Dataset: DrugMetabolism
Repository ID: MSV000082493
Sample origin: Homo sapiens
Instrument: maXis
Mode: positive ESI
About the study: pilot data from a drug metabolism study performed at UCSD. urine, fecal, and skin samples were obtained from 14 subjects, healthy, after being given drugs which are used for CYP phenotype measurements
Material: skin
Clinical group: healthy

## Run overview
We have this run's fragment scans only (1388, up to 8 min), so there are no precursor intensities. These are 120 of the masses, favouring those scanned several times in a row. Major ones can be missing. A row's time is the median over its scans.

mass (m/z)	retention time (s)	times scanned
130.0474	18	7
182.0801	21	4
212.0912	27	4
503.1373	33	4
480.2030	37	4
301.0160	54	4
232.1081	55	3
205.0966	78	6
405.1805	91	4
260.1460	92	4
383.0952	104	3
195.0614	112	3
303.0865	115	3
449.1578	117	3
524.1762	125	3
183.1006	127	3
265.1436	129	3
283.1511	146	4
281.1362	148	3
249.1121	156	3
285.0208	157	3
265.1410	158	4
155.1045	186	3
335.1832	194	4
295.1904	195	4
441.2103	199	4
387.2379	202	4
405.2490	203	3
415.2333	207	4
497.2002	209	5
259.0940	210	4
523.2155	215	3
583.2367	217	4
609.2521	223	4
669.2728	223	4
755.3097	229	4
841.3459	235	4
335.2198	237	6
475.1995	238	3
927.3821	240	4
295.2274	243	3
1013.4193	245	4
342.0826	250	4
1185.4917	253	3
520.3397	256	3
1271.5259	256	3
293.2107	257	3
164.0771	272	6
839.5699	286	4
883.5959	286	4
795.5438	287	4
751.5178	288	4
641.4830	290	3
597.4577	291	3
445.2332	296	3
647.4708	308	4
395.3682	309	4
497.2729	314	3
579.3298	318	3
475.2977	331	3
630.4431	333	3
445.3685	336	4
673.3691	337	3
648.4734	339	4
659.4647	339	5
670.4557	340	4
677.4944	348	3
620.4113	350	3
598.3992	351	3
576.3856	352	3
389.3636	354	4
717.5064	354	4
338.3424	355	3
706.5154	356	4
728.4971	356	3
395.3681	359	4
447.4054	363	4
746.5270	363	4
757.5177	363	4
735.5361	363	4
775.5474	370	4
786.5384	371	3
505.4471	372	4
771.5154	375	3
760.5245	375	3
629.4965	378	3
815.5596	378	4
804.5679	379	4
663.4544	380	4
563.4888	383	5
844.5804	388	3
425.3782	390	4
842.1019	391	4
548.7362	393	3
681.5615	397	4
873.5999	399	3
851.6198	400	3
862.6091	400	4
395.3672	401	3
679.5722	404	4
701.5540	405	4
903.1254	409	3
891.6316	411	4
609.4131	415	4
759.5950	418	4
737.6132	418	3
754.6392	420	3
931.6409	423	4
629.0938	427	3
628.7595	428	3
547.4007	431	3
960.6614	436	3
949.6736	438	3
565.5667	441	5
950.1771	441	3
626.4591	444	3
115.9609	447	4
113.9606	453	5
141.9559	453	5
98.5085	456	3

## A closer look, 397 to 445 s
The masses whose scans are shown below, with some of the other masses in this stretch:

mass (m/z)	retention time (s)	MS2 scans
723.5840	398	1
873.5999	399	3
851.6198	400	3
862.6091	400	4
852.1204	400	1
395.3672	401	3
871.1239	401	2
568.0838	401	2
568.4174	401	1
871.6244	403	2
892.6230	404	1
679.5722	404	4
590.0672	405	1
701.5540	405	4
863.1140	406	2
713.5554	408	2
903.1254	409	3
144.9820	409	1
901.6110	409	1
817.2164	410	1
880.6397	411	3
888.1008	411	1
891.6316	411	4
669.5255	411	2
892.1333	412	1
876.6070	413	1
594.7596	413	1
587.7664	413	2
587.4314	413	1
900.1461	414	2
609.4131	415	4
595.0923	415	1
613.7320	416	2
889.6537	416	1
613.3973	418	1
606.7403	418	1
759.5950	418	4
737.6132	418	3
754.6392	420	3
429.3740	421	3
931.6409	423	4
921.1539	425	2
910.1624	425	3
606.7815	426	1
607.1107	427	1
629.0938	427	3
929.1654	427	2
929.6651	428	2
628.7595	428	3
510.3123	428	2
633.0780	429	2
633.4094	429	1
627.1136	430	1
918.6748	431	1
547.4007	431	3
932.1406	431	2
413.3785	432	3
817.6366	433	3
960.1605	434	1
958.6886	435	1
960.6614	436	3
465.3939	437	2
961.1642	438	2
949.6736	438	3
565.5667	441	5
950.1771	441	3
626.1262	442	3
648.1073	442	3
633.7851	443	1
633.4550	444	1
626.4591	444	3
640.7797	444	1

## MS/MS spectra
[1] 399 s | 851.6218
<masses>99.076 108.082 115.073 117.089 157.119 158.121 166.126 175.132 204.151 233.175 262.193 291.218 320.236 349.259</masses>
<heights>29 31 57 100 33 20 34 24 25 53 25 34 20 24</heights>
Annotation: By mass alone: 108.082 C7H10N+.

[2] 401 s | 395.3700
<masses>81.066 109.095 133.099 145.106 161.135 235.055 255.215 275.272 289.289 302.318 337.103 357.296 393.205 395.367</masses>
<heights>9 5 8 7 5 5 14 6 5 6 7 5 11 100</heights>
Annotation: Ion formula probably C29H47+. A better scan would help confirm this.

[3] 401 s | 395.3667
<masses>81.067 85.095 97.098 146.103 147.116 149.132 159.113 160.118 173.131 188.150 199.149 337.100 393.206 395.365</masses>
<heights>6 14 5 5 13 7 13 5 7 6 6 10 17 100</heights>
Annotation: Ion formula probably C29H47+. A better scan would help confirm this.

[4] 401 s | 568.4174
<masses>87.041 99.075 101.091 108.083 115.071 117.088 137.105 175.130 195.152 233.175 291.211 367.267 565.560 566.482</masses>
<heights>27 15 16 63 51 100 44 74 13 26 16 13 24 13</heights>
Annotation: Not annotated.

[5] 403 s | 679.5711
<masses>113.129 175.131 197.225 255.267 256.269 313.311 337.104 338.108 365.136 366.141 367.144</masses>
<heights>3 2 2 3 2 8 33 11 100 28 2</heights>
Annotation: Ion formula probably C38H79O9+.

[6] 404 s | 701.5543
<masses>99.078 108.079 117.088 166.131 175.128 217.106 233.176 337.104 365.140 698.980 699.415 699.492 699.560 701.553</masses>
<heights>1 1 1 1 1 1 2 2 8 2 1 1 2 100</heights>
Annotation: Ion formula probably C38H78NaO9+. This ion alone may not settle the call.

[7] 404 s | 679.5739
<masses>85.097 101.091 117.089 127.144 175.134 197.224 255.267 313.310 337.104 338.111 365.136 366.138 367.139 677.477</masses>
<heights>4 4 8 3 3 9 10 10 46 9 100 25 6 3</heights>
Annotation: Ion formula probably C38H79O9+.

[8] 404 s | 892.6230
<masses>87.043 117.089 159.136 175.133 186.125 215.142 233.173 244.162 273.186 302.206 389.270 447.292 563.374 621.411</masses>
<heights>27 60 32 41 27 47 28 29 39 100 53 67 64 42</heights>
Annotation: By mass alone: 87.043 C4H7O2+.

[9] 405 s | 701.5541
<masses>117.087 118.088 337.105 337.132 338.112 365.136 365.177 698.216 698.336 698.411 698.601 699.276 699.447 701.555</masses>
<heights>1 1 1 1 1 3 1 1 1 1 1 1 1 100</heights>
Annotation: Ion formula probably C38H78NaO9+. This ion alone may not settle the call.

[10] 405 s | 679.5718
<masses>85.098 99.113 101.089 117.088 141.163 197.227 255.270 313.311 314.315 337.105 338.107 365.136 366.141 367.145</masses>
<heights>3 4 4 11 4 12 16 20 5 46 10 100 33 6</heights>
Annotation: Ion formula probably C38H79O9+.

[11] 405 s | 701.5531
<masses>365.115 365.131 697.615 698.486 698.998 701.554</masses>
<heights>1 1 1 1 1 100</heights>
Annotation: Ion formula probably C38H78NaO9+. This ion alone may not settle the call.

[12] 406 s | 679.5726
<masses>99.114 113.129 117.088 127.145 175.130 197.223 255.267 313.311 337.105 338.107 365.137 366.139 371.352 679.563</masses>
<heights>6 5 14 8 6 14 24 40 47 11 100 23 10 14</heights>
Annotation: Peaks explained: 313.311 C20H41O2+, 255.267 C17H35O+. Ion formula probably C38H79O9+.

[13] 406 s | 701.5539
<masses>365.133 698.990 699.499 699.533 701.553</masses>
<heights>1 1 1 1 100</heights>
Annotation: Ion formula probably C38H78NaO9+. This ion alone may not settle the call.

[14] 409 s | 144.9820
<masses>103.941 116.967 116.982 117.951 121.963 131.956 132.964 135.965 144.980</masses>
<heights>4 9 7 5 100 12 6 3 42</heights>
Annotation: Ion formula probably C5H2N2NaS+. A better scan would help confirm this. Some main peaks are unassigned, so the spectrum may be mixed.

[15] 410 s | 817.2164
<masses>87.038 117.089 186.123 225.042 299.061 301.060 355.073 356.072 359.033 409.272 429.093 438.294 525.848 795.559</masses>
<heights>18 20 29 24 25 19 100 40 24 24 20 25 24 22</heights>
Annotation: Ion formula probably C38H41O20+. Confidence 0.59.

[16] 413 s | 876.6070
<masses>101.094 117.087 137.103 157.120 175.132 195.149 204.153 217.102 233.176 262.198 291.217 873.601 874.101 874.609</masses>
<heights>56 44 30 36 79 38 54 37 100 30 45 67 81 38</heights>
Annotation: Ion formula probably C48H88NNaO9P+. This ion alone may not settle the call. Confidence 0.61.

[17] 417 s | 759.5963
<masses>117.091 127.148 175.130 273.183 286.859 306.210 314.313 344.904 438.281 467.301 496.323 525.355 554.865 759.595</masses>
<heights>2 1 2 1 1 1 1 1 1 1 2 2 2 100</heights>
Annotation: Ion formula probably C41H84NaO10+. This ion alone may not settle the call.

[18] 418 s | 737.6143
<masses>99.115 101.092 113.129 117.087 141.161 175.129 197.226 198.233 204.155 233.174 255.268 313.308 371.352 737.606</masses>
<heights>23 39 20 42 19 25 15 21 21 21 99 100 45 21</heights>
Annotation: C41H85O10+; most likely C41H84O10 as [M+H]+. No structure assigned. Confidence 0.72.
Candidates for C41H84O10 [M+H]+, with the chance of each: 13% CCCCCCCCCCCCCCOCC(C)OCC(C)OCC(C)OCC(C)OCC(C)OCC(C)OCC(C)OCC(C)OCC(C)O (in silico); 87% other

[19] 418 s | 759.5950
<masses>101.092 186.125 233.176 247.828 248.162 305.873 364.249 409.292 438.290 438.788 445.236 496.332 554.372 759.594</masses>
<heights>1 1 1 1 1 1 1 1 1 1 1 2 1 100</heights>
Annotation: Comes out with scan 18, and together they fit one molecule, C41H84O10, as [M+H]+ there and [M+Na]+ here. The ion is then C41H84NaO10+.

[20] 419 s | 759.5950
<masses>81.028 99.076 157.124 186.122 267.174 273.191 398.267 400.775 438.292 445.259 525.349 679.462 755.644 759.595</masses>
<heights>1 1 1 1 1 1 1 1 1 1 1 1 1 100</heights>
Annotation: Comes out with scan 18, and together they fit one molecule, C41H84O10, as [M+H]+ there and [M+Na]+ here. So this ion is probably C41H84NaO10+.

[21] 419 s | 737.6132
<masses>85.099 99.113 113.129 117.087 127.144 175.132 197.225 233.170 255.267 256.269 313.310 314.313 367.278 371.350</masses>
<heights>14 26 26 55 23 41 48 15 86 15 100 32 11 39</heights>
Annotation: Peaks explained: 313.310 C20H41O2+, 255.267 C17H35O+, 197.225 C14H29+. C41H85O10+; most likely C41H84O10 as [M+H]+. No structure assigned. Confidence 0.75. Class: Organooxygen compounds.
Candidates for C41H84O10 [M+H]+, with the chance of each: 13% CCCCCCCCCCCCCCOCC(C)OCC(C)OCC(C)OCC(C)OCC(C)OCC(C)OCC(C)OCC(C)OCC(C)O (in silico); 87% other

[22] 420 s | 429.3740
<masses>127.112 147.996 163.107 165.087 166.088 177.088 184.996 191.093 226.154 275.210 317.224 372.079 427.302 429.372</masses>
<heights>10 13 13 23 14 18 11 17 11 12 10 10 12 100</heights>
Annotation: Ion formula probably C29H49O2+. A better scan would help confirm this. Some main peaks are unassigned, so the spectrum may be mixed.

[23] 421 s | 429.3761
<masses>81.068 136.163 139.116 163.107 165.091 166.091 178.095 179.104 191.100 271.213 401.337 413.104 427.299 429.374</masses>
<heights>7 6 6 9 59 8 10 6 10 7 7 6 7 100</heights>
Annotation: Composition C29H49O2+; not identified further. A better scan would help confirm this. Confidence 0.95.

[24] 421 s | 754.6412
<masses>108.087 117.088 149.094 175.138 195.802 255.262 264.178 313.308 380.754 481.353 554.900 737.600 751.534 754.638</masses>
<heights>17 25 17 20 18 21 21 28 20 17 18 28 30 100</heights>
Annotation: Comes out with scan 18, and together they fit one molecule, C41H84O10, as [M+H]+ there and [M+NH4]+ here. That would make the ion C41H88NO10+.

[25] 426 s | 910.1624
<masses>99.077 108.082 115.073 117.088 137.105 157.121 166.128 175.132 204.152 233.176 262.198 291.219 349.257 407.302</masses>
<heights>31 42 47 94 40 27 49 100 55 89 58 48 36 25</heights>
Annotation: By mass alone: 108.082 C7H10N+.

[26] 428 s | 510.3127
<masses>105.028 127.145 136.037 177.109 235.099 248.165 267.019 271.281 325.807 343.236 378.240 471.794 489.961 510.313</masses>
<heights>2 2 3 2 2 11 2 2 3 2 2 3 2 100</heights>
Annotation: Ion formula probably C33H40N3O2+. A better scan would help confirm this.

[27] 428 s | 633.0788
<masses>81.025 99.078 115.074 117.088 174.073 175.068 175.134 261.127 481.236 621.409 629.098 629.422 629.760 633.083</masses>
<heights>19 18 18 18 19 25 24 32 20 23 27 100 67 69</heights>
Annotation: No confident match or formula.

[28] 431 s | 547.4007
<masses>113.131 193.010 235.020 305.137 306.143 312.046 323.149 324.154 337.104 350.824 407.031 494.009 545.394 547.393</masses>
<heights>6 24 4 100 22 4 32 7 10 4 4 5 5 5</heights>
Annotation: [M+H]+ of C33H54O6; a weak lead is Tris(2-ethylhexyl)trimellitate, CCCCC(CC)COC(=O)c1ccc(C(=O)OCC(CC)CCCC)c(C(=O)OCC(CC)CCCC)c1 or something close to it. A better scan would help confirm this. Confidence 0.54.
Candidates for C33H54O6 [M+H]+, with the chance of each: 34% Tris(2-ethylhexyl)trimellitate, CCCCC(CC)COC(=O)c1ccc(C(=O)OCC(CC)CCCC)c(C(=O)OCC(CC)CCCC)c1; 15% trioctyl benzene-1,2,4-tricarboxylate, CCCCCCCCOC(=O)c1ccc(C(=O)OCCCCCCCC)c(C(=O)OCCCCCCCC)c1; 4% CCCCCC(C)COC(=O)c1ccc(C(=O)OCCC(C)CCCC)c(C(=O)OCCCCC(C)CC)c1; 4% tris(2-methylheptyl) benzene-1,2,4-tricarboxylate, CCCCCC(C)COC(=O)c1ccc(C(=O)OCC(C)CCCCC)c(C(=O)OCC(C)CCCCC)c1; 3% trioctan-2-yl benzene-1,2,4-tricarboxylate, CCCCCCC(C)OC(=O)c1ccc(C(=O)OC(C)CCCCCC)c(C(=O)OC(C)CCCCCC)c1; 40% other

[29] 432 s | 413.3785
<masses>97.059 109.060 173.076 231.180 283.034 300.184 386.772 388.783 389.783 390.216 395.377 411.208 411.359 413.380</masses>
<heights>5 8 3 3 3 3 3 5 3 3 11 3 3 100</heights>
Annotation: Ion formula probably C29H49O+. A better scan would help confirm this.

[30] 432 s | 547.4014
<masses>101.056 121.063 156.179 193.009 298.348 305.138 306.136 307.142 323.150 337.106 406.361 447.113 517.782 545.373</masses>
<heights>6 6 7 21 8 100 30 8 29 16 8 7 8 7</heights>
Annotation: Fragment formulas: 323.150 C17H23O6+, 305.138 C17H21O5+, 121.063 C8H9O+. [M+H]+ of C33H54O6; a weak lead is Tris(2-ethylhexyl)trimellitate, CCCCC(CC)COC(=O)c1ccc(C(=O)OCC(CC)CCCC)c(C(=O)OCC(CC)CCCC)c1 or something close to it. Confidence 0.58.
Candidates for C33H54O6 [M+H]+, with the chance of each: 32% Tris(2-ethylhexyl)trimellitate, CCCCC(CC)COC(=O)c1ccc(C(=O)OCC(CC)CCCC)c(C(=O)OCC(CC)CCCC)c1; 28% trioctyl benzene-1,2,4-tricarboxylate, CCCCCCCCOC(=O)c1ccc(C(=O)OCCCCCCCC)c(C(=O)OCCCCCCCC)c1; 4% trioctan-2-yl benzene-1,2,4-tricarboxylate, CCCCCCC(C)OC(=O)c1ccc(C(=O)OC(C)CCCCCC)c(C(=O)OC(C)CCCCCC)c1; 36% other

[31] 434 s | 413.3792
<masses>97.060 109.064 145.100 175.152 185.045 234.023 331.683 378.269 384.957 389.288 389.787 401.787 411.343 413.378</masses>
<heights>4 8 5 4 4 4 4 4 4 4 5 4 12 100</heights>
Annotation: Ion formula probably C29H49O+. A better scan would help confirm this.

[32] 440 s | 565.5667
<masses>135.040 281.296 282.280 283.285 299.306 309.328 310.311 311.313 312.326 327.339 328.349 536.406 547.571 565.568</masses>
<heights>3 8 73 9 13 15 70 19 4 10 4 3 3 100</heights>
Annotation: Assigned ions: 310.311 C20H40NO+, 309.328 C20H41N2+, 282.280 C18H36NO+. Likely N-[2-(hexadecanoylamino)ethyl]octadecanamide, CCCCCCCCCCCCCCCCCC(=O)NCCNC(=O)CCCCCCCCCCCCCCC or a close isomer (C36H72N2O2, [M+H]+). Confidence 0.71.

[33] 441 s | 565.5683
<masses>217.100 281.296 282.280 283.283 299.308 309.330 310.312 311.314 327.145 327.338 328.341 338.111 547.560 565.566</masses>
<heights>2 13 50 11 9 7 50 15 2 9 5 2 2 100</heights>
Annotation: Likely N-[2-(hexadecanoylamino)ethyl]octadecanamide, CCCCCCCCCCCCCCCCCC(=O)NCCNC(=O)CCCCCCCCCCCCCCC or a close isomer (C36H72N2O2, [M+H]+). Confidence 0.72.

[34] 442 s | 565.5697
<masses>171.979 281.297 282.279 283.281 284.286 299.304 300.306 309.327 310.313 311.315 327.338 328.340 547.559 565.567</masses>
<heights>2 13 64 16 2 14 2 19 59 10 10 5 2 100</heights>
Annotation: Likely N-[2-(hexadecanoylamino)ethyl]octadecanamide, CCCCCCCCCCCCCCCCCC(=O)NCCNC(=O)CCCCCCCCCCCCCCC or a close isomer (C36H72N2O2, [M+H]+). Confidence 0.72.

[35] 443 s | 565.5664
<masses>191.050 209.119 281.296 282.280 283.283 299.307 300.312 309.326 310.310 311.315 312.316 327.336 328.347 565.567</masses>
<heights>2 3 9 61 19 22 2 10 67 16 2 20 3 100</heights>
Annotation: Likely N-[2-(hexadecanoylamino)ethyl]octadecanamide, CCCCCCCCCCCCCCCCCC(=O)NCCNC(=O)CCCCCCCCCCCCCCC or a close isomer (C36H72N2O2, [M+H]+). Confidence 0.72.

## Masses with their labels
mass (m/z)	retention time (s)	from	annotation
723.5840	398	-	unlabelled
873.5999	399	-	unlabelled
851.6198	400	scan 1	unlabelled
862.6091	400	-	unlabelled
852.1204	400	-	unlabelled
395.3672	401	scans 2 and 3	tentatively C29H47+
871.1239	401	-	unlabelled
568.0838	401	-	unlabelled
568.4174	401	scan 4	unlabelled
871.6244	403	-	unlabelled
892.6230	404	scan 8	unlabelled
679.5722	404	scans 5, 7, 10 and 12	tentatively C38H79O9+
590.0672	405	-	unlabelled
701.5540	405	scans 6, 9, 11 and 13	tentatively C38H78NaO9+
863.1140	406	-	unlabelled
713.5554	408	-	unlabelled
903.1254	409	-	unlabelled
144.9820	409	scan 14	tentatively C5H2N2NaS+ (the spectrum may be mixed)
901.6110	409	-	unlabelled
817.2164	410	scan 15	tentatively C38H41O20+
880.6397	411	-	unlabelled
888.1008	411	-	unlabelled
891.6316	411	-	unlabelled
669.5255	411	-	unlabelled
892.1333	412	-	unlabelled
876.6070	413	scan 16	tentatively C48H88NNaO9P+
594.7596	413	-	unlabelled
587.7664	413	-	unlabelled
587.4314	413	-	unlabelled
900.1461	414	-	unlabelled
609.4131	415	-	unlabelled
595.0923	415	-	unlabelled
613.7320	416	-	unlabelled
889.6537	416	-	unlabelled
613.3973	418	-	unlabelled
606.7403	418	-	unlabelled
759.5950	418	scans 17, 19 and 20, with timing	probably [M+Na]+ of the molecule that gives 737.6132 (C41H84O10)
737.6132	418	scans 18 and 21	probably C41H84O10 [M+H]+
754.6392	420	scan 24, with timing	probably [M+NH4]+ of the molecule that gives 737.6132 (C41H84O10)
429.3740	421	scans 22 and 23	tentatively C29H49O2+ (the spectrum may be mixed)
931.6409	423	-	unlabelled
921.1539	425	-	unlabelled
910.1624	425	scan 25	unlabelled
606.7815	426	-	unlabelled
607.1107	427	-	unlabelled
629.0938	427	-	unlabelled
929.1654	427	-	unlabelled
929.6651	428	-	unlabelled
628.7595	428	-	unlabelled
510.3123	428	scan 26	tentatively C33H40N3O2+
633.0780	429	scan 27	unlabelled
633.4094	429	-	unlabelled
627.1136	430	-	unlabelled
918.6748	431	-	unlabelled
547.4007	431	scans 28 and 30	tentatively Tris(2-ethylhexyl)trimellitate or an isomer, C33H54O6 [M+H]+, usually a lab contaminant
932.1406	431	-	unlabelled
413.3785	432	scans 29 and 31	tentatively C29H49O+
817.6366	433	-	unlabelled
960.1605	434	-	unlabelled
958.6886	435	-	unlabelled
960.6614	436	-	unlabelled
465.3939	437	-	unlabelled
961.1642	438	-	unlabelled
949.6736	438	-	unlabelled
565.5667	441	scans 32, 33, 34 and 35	likely N-[2-(hexadecanoylamino)ethyl]octadecanamide or an isomer, C36H72N2O2 [M+H]+, usually a lab contaminant
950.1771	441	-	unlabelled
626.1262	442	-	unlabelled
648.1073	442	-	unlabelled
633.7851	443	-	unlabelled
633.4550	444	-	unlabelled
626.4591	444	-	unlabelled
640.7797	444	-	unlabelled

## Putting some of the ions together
- At 418 s, 3 masses probably come from one molecule, C41H84O10: 737.6132 [M+H]+, 759.5950 [M+Na]+ and 754.6392 [M+NH4]+.